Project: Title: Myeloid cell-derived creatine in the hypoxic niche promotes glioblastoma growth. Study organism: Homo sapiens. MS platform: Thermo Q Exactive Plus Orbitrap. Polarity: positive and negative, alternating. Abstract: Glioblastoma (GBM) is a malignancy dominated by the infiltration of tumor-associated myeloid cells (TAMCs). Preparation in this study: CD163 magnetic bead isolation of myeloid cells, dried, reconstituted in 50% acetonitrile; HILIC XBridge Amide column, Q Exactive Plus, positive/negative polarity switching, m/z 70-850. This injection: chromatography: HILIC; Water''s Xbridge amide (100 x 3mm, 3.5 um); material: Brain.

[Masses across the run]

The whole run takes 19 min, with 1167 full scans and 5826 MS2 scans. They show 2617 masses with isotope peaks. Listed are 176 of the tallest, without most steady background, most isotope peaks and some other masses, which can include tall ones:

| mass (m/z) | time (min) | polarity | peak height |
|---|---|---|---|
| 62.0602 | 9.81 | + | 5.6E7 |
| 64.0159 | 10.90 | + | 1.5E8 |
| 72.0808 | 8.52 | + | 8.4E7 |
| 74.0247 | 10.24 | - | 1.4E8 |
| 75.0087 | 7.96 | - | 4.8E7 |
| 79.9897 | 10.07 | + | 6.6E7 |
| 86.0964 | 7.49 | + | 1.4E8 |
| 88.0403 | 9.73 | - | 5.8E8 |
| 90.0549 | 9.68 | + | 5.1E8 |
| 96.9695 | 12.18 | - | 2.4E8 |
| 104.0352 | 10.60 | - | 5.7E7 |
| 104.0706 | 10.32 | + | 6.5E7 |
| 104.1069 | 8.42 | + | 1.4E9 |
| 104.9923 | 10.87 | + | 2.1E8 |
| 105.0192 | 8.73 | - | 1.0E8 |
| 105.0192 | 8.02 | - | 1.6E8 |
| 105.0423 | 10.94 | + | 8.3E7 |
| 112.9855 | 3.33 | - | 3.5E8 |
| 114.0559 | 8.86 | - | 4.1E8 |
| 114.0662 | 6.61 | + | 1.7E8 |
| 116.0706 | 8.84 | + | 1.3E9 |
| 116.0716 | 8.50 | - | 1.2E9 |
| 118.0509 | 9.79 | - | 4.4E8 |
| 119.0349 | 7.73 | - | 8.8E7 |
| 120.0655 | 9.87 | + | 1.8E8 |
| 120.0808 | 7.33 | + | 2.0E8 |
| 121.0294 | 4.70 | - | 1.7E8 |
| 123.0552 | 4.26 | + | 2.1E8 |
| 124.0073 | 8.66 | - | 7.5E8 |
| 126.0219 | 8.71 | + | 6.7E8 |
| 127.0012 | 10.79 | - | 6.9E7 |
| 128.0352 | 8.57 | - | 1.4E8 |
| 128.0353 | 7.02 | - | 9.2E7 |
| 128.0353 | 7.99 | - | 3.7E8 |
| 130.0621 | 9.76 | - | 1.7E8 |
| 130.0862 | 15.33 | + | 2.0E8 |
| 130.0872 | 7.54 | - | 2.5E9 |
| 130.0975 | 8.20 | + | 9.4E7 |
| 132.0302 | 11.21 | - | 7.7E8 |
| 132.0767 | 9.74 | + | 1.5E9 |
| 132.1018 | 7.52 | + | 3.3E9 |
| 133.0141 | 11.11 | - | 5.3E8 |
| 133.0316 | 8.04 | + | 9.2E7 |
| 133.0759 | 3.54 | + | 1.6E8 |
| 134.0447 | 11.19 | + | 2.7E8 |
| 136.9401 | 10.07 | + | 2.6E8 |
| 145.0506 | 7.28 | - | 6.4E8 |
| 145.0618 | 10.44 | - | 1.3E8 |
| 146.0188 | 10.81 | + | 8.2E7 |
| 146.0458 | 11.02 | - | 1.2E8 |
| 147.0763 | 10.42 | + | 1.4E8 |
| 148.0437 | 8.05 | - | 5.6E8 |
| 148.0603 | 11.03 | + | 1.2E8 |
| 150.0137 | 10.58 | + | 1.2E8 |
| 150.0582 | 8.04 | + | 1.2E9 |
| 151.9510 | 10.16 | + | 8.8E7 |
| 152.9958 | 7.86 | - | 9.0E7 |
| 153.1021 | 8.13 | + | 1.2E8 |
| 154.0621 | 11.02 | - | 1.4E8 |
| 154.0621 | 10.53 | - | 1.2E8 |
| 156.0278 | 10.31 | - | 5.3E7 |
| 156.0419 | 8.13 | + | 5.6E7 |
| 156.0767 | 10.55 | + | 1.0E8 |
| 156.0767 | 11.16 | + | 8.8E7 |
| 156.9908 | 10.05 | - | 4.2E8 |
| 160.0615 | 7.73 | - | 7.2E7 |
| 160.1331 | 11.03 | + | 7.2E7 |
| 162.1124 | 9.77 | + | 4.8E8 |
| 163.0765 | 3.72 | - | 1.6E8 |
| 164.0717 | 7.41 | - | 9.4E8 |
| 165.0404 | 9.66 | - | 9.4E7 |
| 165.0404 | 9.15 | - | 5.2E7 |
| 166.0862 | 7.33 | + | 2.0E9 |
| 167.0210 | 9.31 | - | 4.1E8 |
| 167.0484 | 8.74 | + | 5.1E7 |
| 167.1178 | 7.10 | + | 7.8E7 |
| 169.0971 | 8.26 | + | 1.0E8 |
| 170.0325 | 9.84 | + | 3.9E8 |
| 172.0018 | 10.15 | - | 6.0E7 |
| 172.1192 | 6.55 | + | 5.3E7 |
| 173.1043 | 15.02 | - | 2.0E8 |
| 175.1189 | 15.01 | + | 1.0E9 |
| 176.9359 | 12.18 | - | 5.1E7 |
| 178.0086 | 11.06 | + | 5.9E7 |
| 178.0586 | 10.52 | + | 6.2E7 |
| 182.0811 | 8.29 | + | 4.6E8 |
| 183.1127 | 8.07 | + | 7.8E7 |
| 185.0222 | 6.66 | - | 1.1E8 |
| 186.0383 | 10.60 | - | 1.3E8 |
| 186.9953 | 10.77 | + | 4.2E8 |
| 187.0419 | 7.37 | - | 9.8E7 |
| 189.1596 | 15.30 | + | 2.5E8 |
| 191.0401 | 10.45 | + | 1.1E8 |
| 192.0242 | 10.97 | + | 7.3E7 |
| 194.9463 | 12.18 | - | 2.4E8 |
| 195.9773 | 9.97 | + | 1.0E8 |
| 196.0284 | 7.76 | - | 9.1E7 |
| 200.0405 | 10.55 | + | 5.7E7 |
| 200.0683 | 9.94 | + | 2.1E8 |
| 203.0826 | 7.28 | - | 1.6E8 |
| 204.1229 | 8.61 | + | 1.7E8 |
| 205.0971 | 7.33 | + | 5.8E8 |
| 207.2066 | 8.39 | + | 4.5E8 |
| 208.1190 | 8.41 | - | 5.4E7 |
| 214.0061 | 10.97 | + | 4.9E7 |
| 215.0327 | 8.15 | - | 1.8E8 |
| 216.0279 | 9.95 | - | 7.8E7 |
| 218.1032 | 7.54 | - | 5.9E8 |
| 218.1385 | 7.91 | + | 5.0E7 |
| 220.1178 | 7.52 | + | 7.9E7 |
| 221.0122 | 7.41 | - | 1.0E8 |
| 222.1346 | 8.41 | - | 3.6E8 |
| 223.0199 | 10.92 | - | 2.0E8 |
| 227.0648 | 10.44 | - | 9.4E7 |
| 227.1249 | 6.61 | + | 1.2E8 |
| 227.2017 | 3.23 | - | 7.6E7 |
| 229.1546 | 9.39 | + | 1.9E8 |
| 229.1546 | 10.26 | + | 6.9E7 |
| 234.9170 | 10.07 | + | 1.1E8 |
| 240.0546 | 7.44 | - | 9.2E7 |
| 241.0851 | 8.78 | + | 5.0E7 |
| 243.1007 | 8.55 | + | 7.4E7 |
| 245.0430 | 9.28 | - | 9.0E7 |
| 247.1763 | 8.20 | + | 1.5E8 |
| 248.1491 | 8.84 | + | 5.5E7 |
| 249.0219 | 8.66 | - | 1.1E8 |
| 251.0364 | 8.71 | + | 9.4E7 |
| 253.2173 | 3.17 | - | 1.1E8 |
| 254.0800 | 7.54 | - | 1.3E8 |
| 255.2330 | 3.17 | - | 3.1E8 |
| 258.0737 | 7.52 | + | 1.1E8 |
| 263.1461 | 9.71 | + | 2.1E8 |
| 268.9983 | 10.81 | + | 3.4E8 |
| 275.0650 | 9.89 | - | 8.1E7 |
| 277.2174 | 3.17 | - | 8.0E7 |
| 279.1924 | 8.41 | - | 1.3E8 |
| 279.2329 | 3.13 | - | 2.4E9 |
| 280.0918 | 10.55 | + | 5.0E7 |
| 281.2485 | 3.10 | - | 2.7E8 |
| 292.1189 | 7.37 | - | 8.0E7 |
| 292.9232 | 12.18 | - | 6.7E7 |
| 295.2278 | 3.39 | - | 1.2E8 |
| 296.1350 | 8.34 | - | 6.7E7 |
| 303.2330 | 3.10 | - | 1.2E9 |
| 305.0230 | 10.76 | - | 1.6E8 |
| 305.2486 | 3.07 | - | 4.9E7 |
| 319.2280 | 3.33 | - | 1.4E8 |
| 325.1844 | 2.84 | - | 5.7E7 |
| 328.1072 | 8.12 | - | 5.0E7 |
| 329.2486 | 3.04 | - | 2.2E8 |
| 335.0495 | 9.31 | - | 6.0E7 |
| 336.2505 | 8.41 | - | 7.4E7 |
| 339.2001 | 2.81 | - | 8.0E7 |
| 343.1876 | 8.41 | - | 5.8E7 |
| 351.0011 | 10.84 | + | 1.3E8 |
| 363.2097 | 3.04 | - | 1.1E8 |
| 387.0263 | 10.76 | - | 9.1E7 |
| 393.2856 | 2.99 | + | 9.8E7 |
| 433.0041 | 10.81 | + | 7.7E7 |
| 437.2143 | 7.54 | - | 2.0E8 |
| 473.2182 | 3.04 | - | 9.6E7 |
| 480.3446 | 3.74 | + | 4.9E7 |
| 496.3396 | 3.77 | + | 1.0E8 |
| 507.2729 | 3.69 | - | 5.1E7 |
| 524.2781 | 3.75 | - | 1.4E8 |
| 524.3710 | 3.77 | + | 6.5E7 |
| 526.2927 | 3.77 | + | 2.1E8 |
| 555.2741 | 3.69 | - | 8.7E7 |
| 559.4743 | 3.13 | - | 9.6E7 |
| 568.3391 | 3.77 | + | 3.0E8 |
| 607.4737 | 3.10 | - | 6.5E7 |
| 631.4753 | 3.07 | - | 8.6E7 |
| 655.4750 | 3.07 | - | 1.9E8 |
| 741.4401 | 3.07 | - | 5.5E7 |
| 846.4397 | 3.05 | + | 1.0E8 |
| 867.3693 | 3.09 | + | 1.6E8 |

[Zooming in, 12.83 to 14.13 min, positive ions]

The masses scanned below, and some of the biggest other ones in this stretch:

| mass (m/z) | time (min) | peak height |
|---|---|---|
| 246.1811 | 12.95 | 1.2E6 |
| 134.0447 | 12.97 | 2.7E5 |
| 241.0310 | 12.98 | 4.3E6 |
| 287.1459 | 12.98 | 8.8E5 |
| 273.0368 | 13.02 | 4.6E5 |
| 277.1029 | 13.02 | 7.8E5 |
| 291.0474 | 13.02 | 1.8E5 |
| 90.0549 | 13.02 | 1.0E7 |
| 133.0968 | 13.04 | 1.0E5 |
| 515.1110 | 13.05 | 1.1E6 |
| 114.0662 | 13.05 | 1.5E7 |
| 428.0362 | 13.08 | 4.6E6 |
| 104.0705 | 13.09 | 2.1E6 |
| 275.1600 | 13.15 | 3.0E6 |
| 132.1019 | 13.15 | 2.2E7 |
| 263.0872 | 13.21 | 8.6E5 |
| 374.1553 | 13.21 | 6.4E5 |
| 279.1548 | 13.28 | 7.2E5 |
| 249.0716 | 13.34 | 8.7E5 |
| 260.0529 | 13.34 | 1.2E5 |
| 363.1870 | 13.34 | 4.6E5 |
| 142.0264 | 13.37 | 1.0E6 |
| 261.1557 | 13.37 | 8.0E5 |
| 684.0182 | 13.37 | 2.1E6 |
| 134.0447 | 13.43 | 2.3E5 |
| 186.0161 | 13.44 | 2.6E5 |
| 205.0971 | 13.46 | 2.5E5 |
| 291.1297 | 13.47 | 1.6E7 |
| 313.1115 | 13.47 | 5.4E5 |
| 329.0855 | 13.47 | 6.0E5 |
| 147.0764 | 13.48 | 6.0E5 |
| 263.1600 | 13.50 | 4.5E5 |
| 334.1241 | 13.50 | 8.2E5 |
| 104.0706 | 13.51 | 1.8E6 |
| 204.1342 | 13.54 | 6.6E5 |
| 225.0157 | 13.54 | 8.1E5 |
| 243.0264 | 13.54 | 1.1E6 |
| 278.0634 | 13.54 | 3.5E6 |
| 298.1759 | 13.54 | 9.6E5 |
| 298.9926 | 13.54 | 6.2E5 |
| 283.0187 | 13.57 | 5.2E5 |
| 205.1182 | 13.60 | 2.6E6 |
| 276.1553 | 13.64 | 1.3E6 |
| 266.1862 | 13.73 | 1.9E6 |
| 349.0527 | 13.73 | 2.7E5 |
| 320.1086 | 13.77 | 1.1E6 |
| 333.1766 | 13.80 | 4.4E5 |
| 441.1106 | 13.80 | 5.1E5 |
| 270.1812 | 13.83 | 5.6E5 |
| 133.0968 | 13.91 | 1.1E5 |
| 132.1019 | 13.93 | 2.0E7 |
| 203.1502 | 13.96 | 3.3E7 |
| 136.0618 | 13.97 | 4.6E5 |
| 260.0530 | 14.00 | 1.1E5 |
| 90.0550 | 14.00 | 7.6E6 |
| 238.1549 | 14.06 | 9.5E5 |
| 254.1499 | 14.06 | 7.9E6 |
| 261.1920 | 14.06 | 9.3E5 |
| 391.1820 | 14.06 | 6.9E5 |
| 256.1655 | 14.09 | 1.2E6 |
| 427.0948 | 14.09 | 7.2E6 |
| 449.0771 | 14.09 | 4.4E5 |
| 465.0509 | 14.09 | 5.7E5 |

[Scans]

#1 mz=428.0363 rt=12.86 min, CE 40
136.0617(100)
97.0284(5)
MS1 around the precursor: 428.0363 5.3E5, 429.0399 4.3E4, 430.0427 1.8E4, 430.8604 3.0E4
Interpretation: Likely Adenosine 5'-diphosphate, Nc1ncnc2c1ncn2C1OC(COP(=O)(O)OP(=O)(O)O)C(O)C1O or a close isomer (C10H15N5O10P2, [M+H]+). Confidence 0.81. Class: Purine nucleotides.
Annotated peaks: 136.0617 = C5H6N5+; 97.0284 = C5H5O2+
Candidates for C10H15N5O10P2 [M+H]+, with the chance of each: Adenosine 5'-diphosphate, Nc1ncnc2c1ncn2C1OC(COP(=O)(O)OP(=O)(O)O)C(O)C1O 0.46; Adenosine 3',5'-diphosphate, Nc1ncnc2c1ncn2C1OC(COP(=O)(O)O)C(OP(=O)(O)O)C1O 0.06; other 0.48

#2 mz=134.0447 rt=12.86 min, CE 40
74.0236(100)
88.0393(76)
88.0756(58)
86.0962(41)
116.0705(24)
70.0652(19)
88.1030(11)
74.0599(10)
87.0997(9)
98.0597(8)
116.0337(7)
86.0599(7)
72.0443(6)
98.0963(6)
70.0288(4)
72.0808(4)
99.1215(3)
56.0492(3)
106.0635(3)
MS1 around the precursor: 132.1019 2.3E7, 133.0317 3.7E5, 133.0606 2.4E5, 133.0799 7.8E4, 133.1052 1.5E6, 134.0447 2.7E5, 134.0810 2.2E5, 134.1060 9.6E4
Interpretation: Likely Aspartic acid, NC(CC(=O)O)C(=O)O (C4H7NO4, [M+H]+). Confidence 0.73. Class: Carboxylic acids and derivatives. The spectrum may be mixed.
Annotated peaks: 116.0337 = C4H6NO3+ (loss of H2O); 88.0393 = C3H6NO2+ (loss of CH2O2); 74.0236 = C2H4NO2+ (loss of C2H4O2); 72.0443 = C3H6NO+ (loss of CH2O3); 70.0288 = C3H4NO+ (loss of CH2O2 + H2O)
Candidates for C4H7NO4 [M+H]+, with the chance of each: Aspartic acid, NC(CC(=O)O)C(=O)O 0.73; other 0.27

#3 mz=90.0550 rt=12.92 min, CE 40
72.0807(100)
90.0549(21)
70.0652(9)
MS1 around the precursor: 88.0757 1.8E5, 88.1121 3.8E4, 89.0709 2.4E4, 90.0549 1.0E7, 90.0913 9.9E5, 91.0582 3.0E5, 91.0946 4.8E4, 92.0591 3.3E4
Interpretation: Composition C3H8NO2+; not identified further. Possibly formed in the source. Much of the strong signal is not assigned to this ion.

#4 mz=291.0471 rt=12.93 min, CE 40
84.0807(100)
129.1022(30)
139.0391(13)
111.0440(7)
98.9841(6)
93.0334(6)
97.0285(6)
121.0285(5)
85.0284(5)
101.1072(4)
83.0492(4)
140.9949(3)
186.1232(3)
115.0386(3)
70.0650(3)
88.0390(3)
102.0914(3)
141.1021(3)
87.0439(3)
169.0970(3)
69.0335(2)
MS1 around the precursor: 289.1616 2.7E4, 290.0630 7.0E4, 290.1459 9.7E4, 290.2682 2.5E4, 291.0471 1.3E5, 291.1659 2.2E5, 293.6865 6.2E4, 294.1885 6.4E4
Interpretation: Fragments with one fitting formula: 139.0391 C7H7O3+, 111.0440 C6H7O2+, 97.0285 C5H5O2+, 93.0334 C6H5O+, 85.0284 C4H5O2+, 84.0807 C5H10N+. Often a marker: 84.0807 (lysine or pipecolate immonium); isomers are possible. The spectrum may be mixed.

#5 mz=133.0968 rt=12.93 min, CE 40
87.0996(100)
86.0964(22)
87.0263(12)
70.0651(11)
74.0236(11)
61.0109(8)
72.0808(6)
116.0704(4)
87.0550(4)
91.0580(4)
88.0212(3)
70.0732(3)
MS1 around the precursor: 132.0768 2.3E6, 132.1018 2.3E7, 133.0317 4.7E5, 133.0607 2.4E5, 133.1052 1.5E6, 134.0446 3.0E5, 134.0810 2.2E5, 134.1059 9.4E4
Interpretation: Composition C5H13N2O2+; not identified further. Much of the strong signal is not assigned to this ion. The spectrum may be mixed.

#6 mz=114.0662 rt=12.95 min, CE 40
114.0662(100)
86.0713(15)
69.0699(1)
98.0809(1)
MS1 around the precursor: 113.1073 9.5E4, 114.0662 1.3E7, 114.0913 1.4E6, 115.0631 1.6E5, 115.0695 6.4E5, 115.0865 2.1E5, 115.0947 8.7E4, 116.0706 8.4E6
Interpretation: C4H8N3O+; most likely C4H7N3O as [M+H]+. No structure assigned. Confidence 0.78.
Annotated peaks: 114.0662 = precursor; 86.0713 = C3H8N3+ (loss of CO)
Candidates for C4H7N3O [M+H]+, with the chance of each: Creatinine, CN1CC(=O)NC1=N 0.11; other 0.89

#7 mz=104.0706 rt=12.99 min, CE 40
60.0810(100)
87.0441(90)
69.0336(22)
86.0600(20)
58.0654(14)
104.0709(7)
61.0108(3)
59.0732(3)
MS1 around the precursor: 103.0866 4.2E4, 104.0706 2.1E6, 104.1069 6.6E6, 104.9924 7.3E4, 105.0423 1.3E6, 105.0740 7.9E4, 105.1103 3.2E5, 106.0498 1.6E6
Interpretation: C4H10NO2+; most likely C4H9NO2 as [M+H]+. No structure assigned. Confidence 0.88. The spectrum may be mixed.
Annotated peaks: 104.0709 = precursor; 87.0441 = C4H7O2+ (loss of NH3); 86.0600 = C4H8NO+ (loss of H2O); 69.0336 = C4H5O+ (loss of H2O + NH3); 60.0810 = C3H10N+ (loss of CO2); 58.0654 = C3H8N+ (loss of CH2O2)
Candidates for C4H9NO2 [M+H]+, with the chance of each: gamma-Aminobutyric acid, NCCCC(=O)O 0.31; 3-Aminobutanoic acid, CC(N)CC(=O)O 0.04; other 0.65

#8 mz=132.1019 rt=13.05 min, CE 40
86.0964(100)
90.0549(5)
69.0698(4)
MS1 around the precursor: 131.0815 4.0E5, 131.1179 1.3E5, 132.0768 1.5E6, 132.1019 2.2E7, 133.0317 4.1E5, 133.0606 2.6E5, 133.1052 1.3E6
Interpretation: Tentatively Leucine, CC(C)CC(N)C(=O)O or a related isomer (C6H13NO2, [M+H]+). Confidence 0.55. Class: Carboxylic acids and derivatives.
Annotated peaks: 90.0549 = C3H8NO2+ (loss of C3H6); 86.0964 = C5H12N+ (loss of CH2O2); 69.0698 = C5H9+ (loss of CH5NO2)
Candidates for C6H13NO2 [M+H]+, with the chance of each: Leucine, CC(C)CC(N)C(=O)O 0.39; Isoleucine, CCC(C)C(N)C(=O)O 0.10; other 0.51

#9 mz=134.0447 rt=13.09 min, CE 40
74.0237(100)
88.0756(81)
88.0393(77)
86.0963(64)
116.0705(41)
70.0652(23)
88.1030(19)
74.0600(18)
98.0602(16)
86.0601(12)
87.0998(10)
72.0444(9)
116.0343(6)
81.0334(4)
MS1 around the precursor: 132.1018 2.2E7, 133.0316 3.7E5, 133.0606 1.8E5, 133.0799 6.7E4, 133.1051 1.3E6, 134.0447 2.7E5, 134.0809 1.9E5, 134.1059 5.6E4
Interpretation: Likely Aspartic acid, NC(CC(=O)O)C(=O)O (C4H7NO4, [M+H]+). The spectrum may be mixed.

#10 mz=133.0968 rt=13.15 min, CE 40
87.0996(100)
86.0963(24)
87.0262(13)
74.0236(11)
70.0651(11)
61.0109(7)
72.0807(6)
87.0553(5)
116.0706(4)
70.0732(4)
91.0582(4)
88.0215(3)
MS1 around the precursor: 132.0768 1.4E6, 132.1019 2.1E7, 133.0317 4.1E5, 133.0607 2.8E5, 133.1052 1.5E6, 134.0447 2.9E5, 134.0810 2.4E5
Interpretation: Composition C5H13N2O2+; not identified further. Much of the strong signal is not assigned to this ion. The spectrum may be mixed.

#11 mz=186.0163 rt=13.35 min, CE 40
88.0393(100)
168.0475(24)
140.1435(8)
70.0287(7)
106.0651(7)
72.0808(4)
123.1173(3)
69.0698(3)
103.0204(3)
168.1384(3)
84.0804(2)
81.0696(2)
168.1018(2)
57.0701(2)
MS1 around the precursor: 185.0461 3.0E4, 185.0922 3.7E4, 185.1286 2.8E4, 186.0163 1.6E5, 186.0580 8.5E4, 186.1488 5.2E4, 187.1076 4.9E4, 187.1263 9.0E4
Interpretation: Tentatively O-phosphoserine, NC(COP(=O)(O)O)C(=O)O or a related isomer (C3H8NO6P, [M+H]+). Confidence 0.51. The spectrum may be mixed.
Annotated peaks: 88.0393 = C3H6NO2+ (loss of H3PO4); 70.0287 = C3H4NO+
Candidates for C3H8NO6P [M+H]+, with the chance of each: O-phosphoserine, NC(COP(=O)(O)O)C(=O)O 0.42; other 0.58

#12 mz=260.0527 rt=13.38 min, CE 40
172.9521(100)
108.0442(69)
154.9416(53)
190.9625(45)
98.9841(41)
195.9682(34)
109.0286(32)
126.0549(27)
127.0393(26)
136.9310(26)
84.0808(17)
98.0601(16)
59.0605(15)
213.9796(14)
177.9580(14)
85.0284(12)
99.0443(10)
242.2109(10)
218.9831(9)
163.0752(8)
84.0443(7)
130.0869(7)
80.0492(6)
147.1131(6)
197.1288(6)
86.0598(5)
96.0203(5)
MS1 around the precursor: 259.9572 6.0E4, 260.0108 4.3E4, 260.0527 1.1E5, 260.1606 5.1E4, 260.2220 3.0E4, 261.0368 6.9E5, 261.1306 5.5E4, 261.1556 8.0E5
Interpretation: Ion formula probably C6H15NO8P+. Much of the strong signal is not assigned to this ion. The spectrum may be mixed.

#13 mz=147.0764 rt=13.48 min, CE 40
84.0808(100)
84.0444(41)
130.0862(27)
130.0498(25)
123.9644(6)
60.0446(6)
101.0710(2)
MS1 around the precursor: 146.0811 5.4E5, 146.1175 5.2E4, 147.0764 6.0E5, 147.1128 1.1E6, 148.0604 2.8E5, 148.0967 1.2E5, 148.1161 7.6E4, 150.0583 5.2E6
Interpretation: Composition C5H11N2O3+; not identified further. The spectrum may be mixed.

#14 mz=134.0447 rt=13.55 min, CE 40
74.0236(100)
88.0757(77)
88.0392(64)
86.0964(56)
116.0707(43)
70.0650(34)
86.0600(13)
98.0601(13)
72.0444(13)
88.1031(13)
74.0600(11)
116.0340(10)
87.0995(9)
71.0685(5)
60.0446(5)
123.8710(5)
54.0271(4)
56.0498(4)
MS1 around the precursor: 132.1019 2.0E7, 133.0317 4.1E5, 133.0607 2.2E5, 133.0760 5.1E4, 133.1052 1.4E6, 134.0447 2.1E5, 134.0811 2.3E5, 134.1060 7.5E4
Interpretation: Likely Aspartic acid, NC(CC(=O)O)C(=O)O (C4H7NO4, [M+H]+). The spectrum may be mixed.

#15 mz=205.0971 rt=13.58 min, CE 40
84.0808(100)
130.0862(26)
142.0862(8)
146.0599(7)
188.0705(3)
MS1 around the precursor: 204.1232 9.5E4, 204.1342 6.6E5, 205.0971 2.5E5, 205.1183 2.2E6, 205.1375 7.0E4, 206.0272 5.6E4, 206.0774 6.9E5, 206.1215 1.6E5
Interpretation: Likely Tryptophan, NC(Cc1c[nH]c2ccccc12)C(=O)O (C11H12N2O2, [M+H]+). Confidence 0.72. The spectrum may be mixed.
Annotated peaks: 146.0599 = C9H8NO+ (loss of C2H5NO); 84.0808 = C5H10N+
Candidates for C11H12N2O2 [M+H]+, with the chance of each: Tryptophan, NC(Cc1c[nH]c2ccccc12)C(=O)O 0.72; other 0.28

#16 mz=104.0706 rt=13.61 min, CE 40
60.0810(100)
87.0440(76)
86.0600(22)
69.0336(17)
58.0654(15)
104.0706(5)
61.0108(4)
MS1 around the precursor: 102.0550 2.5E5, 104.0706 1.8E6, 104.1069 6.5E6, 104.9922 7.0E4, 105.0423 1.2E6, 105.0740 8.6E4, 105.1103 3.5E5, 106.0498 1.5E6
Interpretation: C4H10NO2+; most likely C4H9NO2 as [M+H]+. No structure assigned. Confidence 0.88. The spectrum may be mixed.
Annotated peaks: 104.0706 = precursor; 87.0440 = C4H7O2+ (loss of NH3); 86.0600 = C4H8NO+ (loss of H2O); 69.0336 = C4H5O+ (loss of H2O + NH3); 60.0810 = C3H10N+ (loss of CO2); 58.0654 = C3H8N+ (loss of CH2O2)
Candidates for C4H9NO2 [M+H]+, with the chance of each: gamma-Aminobutyric acid, NCCCC(=O)O 0.31; 3-Aminobutanoic acid, CC(N)CC(=O)O 0.04; other 0.65

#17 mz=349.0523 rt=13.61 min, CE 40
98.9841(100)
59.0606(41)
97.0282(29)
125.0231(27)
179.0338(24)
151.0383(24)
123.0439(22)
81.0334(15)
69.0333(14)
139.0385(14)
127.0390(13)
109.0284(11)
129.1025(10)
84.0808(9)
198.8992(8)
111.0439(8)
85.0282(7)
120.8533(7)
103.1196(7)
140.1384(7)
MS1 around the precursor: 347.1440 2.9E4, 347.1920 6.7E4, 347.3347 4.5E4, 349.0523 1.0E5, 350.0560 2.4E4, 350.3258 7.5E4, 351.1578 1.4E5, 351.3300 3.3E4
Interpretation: Fragments with one fitting formula: 139.0385 C7H7O3+, 129.1025 C6H13N2O+, 127.0390 C6H7O3+, 125.0231 C6H5O3+, 123.0439 C7H7O2+, 111.0439 C6H7O2+, 109.0284 C6H5O2+, 97.0282 C5H5O2+, 85.0282 C4H5O2+, 84.0808 C5H10N+, 81.0334 C5H5O+, 69.0333 C4H5O+, 59.0606 C2H7N2+.

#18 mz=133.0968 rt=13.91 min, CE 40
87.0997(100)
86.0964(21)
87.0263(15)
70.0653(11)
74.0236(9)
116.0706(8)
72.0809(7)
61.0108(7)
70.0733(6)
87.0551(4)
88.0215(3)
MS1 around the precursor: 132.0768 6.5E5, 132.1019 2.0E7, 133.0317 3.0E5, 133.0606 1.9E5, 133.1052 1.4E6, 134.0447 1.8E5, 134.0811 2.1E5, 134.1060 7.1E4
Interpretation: Composition C5H13N2O2+; not identified further. Much of the strong signal is not assigned to this ion. The spectrum may be mixed.

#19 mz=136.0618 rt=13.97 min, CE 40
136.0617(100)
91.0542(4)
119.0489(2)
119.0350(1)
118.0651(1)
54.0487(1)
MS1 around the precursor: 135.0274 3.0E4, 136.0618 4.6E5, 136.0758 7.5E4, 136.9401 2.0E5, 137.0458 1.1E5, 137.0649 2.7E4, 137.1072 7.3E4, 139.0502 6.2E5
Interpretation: Ion formula probably C5H6N5+. Possibly formed in the source.

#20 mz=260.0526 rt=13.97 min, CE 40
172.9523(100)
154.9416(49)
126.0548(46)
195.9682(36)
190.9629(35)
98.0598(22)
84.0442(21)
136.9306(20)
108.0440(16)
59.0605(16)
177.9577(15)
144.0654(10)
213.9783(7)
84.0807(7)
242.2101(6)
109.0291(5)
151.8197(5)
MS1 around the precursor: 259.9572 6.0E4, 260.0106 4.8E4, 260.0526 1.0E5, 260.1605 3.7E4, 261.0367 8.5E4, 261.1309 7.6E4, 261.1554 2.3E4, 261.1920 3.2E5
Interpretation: Ion formula probably C6H15NO8P+. Much of the strong signal is not assigned to this ion. The spectrum may be mixed.

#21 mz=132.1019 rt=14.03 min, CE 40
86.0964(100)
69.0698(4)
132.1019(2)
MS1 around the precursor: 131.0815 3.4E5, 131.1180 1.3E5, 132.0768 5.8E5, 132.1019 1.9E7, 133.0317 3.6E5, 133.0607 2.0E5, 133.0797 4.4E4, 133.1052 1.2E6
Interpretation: Tentatively Leucine, CC(C)CC(N)C(=O)O or a related isomer (C6H13NO2, [M+H]+). Confidence 0.55. Class: Carboxylic acids and derivatives.
Annotated peaks: 132.1019 = precursor; 86.0964 = C5H12N+ (loss of CH2O2); 69.0698 = C5H9+ (loss of CH5NO2)
Candidates for C6H13NO2 [M+H]+, with the chance of each: Leucine, CC(C)CC(N)C(=O)O 0.39; Isoleucine, CCC(C)C(N)C(=O)O 0.10; other 0.51

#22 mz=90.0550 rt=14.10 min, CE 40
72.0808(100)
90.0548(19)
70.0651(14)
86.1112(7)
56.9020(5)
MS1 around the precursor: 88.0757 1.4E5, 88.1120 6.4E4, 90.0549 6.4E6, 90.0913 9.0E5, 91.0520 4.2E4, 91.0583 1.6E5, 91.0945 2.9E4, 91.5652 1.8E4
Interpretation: Ion formula probably C3H8NO2+. Possibly formed in the source. Much of the strong signal is not assigned to this ion.

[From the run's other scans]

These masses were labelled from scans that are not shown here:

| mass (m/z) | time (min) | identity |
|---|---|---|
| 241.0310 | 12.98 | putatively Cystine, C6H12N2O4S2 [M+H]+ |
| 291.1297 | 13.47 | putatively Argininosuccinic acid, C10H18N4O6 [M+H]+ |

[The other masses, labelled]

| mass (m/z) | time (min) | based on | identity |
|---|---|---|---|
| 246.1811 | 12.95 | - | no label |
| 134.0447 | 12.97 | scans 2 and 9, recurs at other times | likely Aspartic acid, C4H7NO4 [M+H]+ (the spectrum may be mixed) (perhaps background, or a peak's tail) |
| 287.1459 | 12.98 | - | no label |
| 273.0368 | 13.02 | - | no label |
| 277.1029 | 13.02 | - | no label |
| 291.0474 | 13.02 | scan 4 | no label |
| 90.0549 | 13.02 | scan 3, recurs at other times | probably C3H8NO2+ (the spectrum may be mixed) (perhaps background, or a peak's tail) |
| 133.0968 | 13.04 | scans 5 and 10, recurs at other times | probably C5H13N2O2+ (the spectrum may be mixed) (perhaps background, or a peak's tail) |
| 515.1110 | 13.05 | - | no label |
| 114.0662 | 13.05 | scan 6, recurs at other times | probably C4H7N3O [M+H]+ (perhaps background, or a peak's tail) |
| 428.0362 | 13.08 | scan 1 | likely Adenosine 5'-diphosphate or an isomer, C10H15N5O10P2 [M+H]+ |
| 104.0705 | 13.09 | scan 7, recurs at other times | probably C4H9NO2 [M+H]+ (the spectrum may be mixed) (perhaps background, or a peak's tail) |
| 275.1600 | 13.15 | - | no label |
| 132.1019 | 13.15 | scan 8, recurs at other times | tentatively Leucine or an isomer, C6H13NO2 [M+H]+ (perhaps background, or a peak's tail) |
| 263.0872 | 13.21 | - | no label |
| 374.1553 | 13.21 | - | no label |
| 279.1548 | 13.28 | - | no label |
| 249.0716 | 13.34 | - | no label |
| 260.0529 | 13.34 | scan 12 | tentatively C6H15NO8P+ (the spectrum may be mixed) |
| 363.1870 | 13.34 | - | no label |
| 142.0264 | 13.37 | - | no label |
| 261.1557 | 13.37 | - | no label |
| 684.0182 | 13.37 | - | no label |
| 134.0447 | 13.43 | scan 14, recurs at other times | likely Aspartic acid, C4H7NO4 [M+H]+ (the spectrum may be mixed) (perhaps background, or a peak's tail) |
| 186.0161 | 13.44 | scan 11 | tentatively O-phosphoserine or an isomer, C3H8NO6P [M+H]+ (the spectrum may be mixed) |
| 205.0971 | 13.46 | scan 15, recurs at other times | likely Tryptophan, C11H12N2O2 [M+H]+ (the spectrum may be mixed) (perhaps background, or a peak's tail) |
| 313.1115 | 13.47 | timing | probably [M+Na]+ of the molecule that gives 291.1297 (putatively Argininosuccinic acid) |
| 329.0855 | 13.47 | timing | probably [M+K]+ of the molecule that gives 291.1297 (putatively Argininosuccinic acid) |
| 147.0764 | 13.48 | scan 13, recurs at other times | probably C5H11N2O3+ (the spectrum may be mixed) (perhaps background, or a peak's tail) |
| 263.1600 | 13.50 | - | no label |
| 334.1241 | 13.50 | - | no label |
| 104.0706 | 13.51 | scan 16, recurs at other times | probably C4H9NO2 [M+H]+ (the spectrum may be mixed) (perhaps background, or a peak's tail) |
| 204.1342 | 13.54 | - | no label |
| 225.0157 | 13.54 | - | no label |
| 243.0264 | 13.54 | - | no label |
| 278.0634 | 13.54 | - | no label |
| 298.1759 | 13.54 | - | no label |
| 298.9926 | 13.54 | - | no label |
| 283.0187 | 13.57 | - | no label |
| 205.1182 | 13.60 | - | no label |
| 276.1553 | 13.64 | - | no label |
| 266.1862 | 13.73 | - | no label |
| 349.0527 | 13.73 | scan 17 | no label |
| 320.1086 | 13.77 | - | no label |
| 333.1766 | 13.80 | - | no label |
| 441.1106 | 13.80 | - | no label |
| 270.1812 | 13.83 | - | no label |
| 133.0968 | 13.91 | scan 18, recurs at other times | probably C5H13N2O2+ (the spectrum may be mixed) (perhaps background, or a peak's tail) |
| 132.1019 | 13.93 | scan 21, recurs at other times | tentatively Leucine or an isomer, C6H13NO2 [M+H]+ (perhaps background, or a peak's tail) |
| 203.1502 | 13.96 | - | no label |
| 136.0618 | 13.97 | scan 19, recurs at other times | tentatively C5H6N5+ (perhaps background, or a peak's tail) |
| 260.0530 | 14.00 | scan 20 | tentatively C6H15NO8P+ (the spectrum may be mixed) |
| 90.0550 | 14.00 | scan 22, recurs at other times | tentatively C3H8NO2+ (the spectrum may be mixed) (perhaps background, or a peak's tail) |
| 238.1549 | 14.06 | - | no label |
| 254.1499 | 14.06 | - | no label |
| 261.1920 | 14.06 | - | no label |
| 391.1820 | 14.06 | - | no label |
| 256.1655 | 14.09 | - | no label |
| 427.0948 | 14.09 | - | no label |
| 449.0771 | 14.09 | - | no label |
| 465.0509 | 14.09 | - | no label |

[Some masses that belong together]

- At 13.47 min, 3 masses probably come from one molecule, putatively Argininosuccinic acid (C10H18N4O6): 291.1297 [M+H]+, 313.1115 [M+Na]+ and 329.0855 [M+K]+.